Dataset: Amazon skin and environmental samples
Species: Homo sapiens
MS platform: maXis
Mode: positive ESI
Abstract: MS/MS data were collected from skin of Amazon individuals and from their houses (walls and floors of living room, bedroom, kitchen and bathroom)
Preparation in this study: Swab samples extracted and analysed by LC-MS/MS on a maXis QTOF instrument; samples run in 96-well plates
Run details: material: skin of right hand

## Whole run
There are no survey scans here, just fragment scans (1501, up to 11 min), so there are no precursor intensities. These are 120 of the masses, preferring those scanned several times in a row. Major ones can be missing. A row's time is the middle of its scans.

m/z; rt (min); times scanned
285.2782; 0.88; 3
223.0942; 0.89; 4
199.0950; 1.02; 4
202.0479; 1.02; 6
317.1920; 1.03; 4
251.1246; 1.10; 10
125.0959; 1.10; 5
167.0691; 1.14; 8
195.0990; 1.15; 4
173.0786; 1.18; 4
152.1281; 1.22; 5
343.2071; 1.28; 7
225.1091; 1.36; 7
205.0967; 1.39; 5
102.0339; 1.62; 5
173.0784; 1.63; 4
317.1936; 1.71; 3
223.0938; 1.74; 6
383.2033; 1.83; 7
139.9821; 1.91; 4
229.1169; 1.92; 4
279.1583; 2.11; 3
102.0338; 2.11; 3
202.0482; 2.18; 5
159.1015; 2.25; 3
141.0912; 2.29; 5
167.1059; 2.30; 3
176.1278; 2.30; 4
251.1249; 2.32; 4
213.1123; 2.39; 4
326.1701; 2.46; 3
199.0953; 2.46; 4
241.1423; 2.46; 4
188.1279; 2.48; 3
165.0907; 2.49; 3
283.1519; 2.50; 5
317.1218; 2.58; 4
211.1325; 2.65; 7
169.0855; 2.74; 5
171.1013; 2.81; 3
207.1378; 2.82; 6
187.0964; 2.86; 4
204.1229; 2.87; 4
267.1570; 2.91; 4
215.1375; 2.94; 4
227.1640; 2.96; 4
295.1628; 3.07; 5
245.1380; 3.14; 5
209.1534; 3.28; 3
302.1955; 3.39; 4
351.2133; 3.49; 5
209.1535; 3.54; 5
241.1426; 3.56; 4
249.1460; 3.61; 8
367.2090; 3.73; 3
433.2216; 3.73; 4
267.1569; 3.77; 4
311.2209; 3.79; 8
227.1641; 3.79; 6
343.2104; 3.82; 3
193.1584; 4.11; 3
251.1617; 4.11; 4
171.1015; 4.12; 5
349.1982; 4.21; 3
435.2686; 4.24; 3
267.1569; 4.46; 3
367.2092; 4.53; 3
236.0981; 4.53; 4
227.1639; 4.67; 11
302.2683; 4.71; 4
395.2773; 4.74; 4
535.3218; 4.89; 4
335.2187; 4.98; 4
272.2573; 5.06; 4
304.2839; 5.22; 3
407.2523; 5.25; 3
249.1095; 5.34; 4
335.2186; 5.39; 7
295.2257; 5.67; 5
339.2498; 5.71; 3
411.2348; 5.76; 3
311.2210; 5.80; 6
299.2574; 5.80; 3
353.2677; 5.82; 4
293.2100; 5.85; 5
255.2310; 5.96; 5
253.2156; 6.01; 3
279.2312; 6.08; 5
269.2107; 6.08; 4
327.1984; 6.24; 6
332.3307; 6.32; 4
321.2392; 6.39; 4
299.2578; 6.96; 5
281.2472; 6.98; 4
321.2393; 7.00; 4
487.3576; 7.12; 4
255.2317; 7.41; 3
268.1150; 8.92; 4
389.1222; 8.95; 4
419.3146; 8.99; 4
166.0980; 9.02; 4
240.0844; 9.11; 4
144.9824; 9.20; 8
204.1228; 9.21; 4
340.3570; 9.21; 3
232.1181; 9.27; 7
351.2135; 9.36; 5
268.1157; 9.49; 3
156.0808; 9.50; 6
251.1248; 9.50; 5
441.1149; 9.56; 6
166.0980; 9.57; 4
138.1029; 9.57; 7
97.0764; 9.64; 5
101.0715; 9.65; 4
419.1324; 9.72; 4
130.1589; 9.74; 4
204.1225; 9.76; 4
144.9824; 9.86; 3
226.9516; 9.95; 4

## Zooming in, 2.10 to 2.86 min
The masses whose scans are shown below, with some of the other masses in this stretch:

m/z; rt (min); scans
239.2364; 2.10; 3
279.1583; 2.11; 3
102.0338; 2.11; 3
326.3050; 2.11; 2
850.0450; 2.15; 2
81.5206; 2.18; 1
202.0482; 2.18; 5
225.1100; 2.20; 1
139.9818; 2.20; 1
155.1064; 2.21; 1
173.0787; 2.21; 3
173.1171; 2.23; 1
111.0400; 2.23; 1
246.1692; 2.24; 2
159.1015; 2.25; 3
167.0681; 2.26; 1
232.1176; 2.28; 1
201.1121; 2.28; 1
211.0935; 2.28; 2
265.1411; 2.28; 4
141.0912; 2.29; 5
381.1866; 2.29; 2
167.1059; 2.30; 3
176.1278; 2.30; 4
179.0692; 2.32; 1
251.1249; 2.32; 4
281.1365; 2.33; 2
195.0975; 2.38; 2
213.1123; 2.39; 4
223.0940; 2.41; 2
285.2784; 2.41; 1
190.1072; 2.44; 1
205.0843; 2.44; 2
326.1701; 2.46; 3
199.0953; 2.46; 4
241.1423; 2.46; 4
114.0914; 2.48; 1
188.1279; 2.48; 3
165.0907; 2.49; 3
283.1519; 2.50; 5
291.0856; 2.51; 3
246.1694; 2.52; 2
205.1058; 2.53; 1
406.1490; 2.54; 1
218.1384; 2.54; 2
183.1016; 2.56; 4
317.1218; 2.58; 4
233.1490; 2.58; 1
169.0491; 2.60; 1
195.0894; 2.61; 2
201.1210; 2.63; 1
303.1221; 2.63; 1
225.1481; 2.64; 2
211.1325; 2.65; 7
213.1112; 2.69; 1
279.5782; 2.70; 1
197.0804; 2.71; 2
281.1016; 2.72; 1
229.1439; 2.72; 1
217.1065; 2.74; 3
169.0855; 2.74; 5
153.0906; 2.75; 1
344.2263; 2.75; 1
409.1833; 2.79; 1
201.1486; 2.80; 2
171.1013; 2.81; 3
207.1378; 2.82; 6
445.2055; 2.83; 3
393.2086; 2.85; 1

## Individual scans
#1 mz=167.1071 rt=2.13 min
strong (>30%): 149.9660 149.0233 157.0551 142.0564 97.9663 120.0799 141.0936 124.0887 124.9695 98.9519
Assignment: Formula: undetermined. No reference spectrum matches.

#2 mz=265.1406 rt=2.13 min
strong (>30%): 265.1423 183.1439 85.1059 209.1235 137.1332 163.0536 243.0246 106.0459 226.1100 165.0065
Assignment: Fragments with one fitting formula: 137.1332 C10H17+. Formula: undetermined. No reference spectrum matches.

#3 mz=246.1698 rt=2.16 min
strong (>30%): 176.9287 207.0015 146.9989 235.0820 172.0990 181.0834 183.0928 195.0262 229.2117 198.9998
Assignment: Ion formula probably C12H24NO4+. Much of the strong signal is not assigned to this ion.

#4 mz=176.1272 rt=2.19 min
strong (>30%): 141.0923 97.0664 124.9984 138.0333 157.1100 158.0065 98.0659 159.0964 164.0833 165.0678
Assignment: Ion formula probably C8H18NO3+. A better scan would help confirm this. Much of the strong signal is not assigned to this ion.

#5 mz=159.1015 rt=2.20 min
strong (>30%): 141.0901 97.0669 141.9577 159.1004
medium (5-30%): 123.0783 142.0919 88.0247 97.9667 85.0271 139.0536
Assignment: The ion is C8H15O3+.

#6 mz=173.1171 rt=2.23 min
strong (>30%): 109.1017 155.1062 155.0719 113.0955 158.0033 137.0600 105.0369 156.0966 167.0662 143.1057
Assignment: Ion C9H17O3+, likely [M+H]+ of C9H16O3; structure open. Much of the strong signal is not assigned to this ion.

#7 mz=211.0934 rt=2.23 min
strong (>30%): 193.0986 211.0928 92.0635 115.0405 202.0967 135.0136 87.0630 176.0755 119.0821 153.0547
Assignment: Ion formula probably C9H16NaO4+. A better scan would help confirm this. Much of the strong signal is not assigned to this ion.

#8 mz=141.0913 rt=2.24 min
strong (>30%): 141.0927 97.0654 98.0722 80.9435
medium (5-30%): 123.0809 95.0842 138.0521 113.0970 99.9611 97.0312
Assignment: Precursor loses H2O to 123.0809, CO to 113.0970. Fragments with one fitting formula: 123.0809 C8H11O+, 113.0970 C7H13O+, 97.0654 C6H9O+. Formula: undetermined. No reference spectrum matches.

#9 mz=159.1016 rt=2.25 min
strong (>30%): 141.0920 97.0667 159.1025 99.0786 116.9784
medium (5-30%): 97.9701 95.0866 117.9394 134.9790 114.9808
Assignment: The ion is C8H15O3+. A better scan would help confirm this. Much of the strong signal is not assigned to this ion.

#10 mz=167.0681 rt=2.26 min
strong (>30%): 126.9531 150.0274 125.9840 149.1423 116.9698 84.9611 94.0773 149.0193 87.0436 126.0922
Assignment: Fragments with one fitting formula: 87.0436 C4H7O2+. Formula: undetermined. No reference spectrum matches.

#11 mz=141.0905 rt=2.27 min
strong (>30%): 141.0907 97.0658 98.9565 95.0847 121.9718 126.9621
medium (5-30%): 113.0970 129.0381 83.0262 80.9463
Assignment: Ion formula probably C8H13O2+.

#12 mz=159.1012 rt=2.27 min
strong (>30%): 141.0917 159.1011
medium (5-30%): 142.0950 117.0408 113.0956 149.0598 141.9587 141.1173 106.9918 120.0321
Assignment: Ion formula probably C8H15O3+.

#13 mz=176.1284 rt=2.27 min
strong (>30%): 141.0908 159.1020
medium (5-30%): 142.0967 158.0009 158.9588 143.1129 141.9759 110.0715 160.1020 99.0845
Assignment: The ion is C8H18NO3+. Much of the strong signal is not assigned to this ion.

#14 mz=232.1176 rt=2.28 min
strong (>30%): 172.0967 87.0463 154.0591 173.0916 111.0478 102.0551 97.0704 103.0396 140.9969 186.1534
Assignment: Ion formula probably C10H18NO5+. Much of the strong signal is not assigned to this ion.

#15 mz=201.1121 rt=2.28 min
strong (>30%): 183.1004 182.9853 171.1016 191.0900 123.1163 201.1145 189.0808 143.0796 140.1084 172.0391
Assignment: Ion formula probably C10H17O4+. Much of the strong signal is not assigned to this ion.

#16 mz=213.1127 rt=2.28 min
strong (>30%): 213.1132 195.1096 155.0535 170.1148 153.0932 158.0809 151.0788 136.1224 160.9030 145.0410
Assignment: Ion formula probably C11H17O4+. A better scan would help confirm this. Much of the strong signal is not assigned to this ion.

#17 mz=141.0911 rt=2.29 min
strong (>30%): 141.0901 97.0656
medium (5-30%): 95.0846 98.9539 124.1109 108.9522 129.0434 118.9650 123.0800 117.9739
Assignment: The ion is C8H13O2+.

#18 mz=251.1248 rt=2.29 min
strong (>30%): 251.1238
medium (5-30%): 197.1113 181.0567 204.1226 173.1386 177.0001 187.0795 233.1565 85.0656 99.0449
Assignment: Ion formula probably C12H20NaO4+. A better scan would help confirm this. Much of the strong signal is not assigned to this ion.

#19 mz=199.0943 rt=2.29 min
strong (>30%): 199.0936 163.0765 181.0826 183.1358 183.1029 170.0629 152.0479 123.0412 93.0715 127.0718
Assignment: Ion formula probably C8H16NaO4+. A better scan would help confirm this. Much of the strong signal is not assigned to this ion.

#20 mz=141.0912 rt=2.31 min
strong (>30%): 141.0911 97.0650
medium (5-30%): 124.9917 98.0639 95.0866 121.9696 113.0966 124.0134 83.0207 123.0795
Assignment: The ion is C8H13O2+.

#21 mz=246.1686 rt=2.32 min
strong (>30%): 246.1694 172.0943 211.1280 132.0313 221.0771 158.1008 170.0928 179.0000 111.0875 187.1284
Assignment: Ion formula probably C12H24NO4+. A better scan would help confirm this. Much of the strong signal is not assigned to this ion.

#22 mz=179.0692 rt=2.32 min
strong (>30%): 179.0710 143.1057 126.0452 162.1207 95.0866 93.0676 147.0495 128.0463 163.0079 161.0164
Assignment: Precursor loses C3H2O3 to 93.0676. Fragments with one fitting formula: 95.0866 C7H11+. Formula: undetermined. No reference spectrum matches.

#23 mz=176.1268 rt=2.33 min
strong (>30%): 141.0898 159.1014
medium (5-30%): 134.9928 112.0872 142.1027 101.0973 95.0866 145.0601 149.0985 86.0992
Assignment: Precursor loses H2O + NH3 to 141.0898. Formula: undetermined. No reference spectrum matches.

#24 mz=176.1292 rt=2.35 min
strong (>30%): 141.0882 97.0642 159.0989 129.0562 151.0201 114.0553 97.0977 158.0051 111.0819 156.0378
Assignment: Ion formula probably C8H18NO3+. Much of the strong signal is not assigned to this ion.

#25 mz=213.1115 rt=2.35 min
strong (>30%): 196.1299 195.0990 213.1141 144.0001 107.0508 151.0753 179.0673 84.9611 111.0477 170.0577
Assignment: Formula: undetermined. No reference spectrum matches.

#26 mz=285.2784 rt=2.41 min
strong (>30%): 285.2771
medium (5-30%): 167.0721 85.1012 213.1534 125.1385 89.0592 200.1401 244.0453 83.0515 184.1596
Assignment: Ion formula probably C18H37O2+. A better scan would help confirm this. Much of the strong signal is not assigned to this ion.

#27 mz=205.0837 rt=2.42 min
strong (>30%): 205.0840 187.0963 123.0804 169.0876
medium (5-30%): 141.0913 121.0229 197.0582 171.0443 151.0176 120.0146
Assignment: Ion formula probably C10H14NaO3+. A better scan would help confirm this. Much of the strong signal is not assigned to this ion.

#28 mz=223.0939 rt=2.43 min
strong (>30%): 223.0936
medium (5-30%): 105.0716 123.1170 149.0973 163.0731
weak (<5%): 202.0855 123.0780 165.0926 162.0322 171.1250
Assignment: Ion formula probably C10H16NaO4+. A better scan would help confirm this.

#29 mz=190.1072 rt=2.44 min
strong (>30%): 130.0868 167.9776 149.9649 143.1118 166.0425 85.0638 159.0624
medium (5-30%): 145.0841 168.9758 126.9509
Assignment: The ion is C8H16NO4+. Much of the strong signal is not assigned to this ion.

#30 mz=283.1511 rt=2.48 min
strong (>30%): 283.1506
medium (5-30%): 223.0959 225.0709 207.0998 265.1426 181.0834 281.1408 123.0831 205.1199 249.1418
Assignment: Formula: undetermined. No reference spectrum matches.

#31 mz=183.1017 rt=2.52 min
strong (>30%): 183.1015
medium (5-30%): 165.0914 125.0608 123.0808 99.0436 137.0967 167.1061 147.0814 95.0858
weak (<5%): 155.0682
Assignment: Ion C10H15O3+, likely [M+H]+ of C10H14O3; structure open.
Annotated peaks: 95.0858 C7H11+ loss of C3H4O3 | 99.0436 C5H7O2+ loss of C5H8O | 123.0808 C8H11O+ loss of C2H4O2 | 137.0967 C9H13O+ loss of CH2O2 | 147.0814 C10H11O+ loss of 2 H2O | 165.0914 C10H13O2+ loss of H2O | 183.1015 C10H15O3+ (precursor)

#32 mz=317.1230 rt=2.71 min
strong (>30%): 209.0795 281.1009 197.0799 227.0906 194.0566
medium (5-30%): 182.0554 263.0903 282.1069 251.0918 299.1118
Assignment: Ion C14H21O8+, likely [M+H]+ of C14H20O8; structure open.
Annotated peaks: 194.0566 C10H10O4+• | 197.0799 C10H13O4+ | 209.0795 C11H13O4+ | 227.0906 C11H15O5+ loss of C3H6O3 | 251.0918 C13H15O5+ | 263.0903 C14H15O5+ loss of 3 H2O | 281.1009 C14H17O6+ loss of 2 H2O | 299.1118 C14H19O7+ loss of H2O

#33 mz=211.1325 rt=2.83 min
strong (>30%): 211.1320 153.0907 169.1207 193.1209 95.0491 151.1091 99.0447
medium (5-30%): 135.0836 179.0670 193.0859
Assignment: The ion is C12H19O3+.

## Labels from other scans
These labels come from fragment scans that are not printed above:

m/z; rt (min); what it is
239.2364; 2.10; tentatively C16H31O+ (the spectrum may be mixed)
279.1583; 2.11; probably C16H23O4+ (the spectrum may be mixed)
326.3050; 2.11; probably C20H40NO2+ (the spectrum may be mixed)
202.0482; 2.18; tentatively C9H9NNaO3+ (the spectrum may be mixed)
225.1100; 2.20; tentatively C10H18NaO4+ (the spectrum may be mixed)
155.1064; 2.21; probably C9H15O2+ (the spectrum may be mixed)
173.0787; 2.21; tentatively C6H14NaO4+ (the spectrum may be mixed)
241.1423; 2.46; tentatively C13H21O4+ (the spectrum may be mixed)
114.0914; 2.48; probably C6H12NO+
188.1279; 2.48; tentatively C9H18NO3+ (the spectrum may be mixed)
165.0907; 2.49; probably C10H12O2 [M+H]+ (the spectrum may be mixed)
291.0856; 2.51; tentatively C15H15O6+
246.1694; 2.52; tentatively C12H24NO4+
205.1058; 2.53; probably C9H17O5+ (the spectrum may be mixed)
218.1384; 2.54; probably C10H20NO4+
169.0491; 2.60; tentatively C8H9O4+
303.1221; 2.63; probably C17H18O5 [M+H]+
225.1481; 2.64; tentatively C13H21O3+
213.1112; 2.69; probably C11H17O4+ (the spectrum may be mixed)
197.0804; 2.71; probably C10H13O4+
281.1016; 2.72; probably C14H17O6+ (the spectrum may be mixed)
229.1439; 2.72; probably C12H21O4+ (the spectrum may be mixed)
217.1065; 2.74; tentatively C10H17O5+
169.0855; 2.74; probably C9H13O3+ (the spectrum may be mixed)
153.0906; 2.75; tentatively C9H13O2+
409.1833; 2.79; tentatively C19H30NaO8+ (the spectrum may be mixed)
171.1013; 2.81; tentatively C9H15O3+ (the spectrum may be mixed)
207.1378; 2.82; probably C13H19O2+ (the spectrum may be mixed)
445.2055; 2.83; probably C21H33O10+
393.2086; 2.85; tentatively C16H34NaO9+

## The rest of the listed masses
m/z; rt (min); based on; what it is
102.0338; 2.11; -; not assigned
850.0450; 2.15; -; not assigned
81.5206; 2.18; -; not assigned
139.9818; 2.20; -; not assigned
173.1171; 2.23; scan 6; probably C9H16O3 [M+H]+ (the spectrum may be mixed)
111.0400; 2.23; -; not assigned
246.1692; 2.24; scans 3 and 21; tentatively C12H24NO4+ (the spectrum may be mixed)
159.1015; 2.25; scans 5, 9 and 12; probably C8H15O3+
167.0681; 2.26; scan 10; not assigned
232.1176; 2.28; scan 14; tentatively C10H18NO5+ (the spectrum may be mixed)
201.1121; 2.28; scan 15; tentatively C10H17O4+ (the spectrum may be mixed)
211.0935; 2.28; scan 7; tentatively C9H16NaO4+ (the spectrum may be mixed)
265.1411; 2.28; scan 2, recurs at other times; not assigned (perhaps background, or a peak's tail)
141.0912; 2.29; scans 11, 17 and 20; tentatively C8H13O2+
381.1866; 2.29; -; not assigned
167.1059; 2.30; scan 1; not assigned
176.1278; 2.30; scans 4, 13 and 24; tentatively C8H18NO3+ (the spectrum may be mixed)
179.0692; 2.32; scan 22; not assigned
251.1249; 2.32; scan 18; tentatively C12H20NaO4+ (the spectrum may be mixed)
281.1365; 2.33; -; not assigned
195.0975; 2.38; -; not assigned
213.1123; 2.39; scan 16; tentatively C11H17O4+ (the spectrum may be mixed)
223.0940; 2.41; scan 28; tentatively C10H16NaO4+
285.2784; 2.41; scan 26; tentatively C18H37O2+ (the spectrum may be mixed)
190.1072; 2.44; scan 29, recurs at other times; probably C8H16NO4+ (the spectrum may be mixed) (perhaps background, or a peak's tail)
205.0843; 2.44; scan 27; tentatively C10H14NaO3+ (the spectrum may be mixed)
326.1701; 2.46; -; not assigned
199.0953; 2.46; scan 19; tentatively C8H16NaO4+ (the spectrum may be mixed)
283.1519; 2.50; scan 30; not assigned
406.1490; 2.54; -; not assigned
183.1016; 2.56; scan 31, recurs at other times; probably C10H14O3 [M+H]+ (perhaps background, or a peak's tail)
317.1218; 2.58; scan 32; probably C14H20O8 [M+H]+
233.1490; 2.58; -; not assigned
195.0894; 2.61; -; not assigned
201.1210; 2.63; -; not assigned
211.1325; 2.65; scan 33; probably C12H19O3+
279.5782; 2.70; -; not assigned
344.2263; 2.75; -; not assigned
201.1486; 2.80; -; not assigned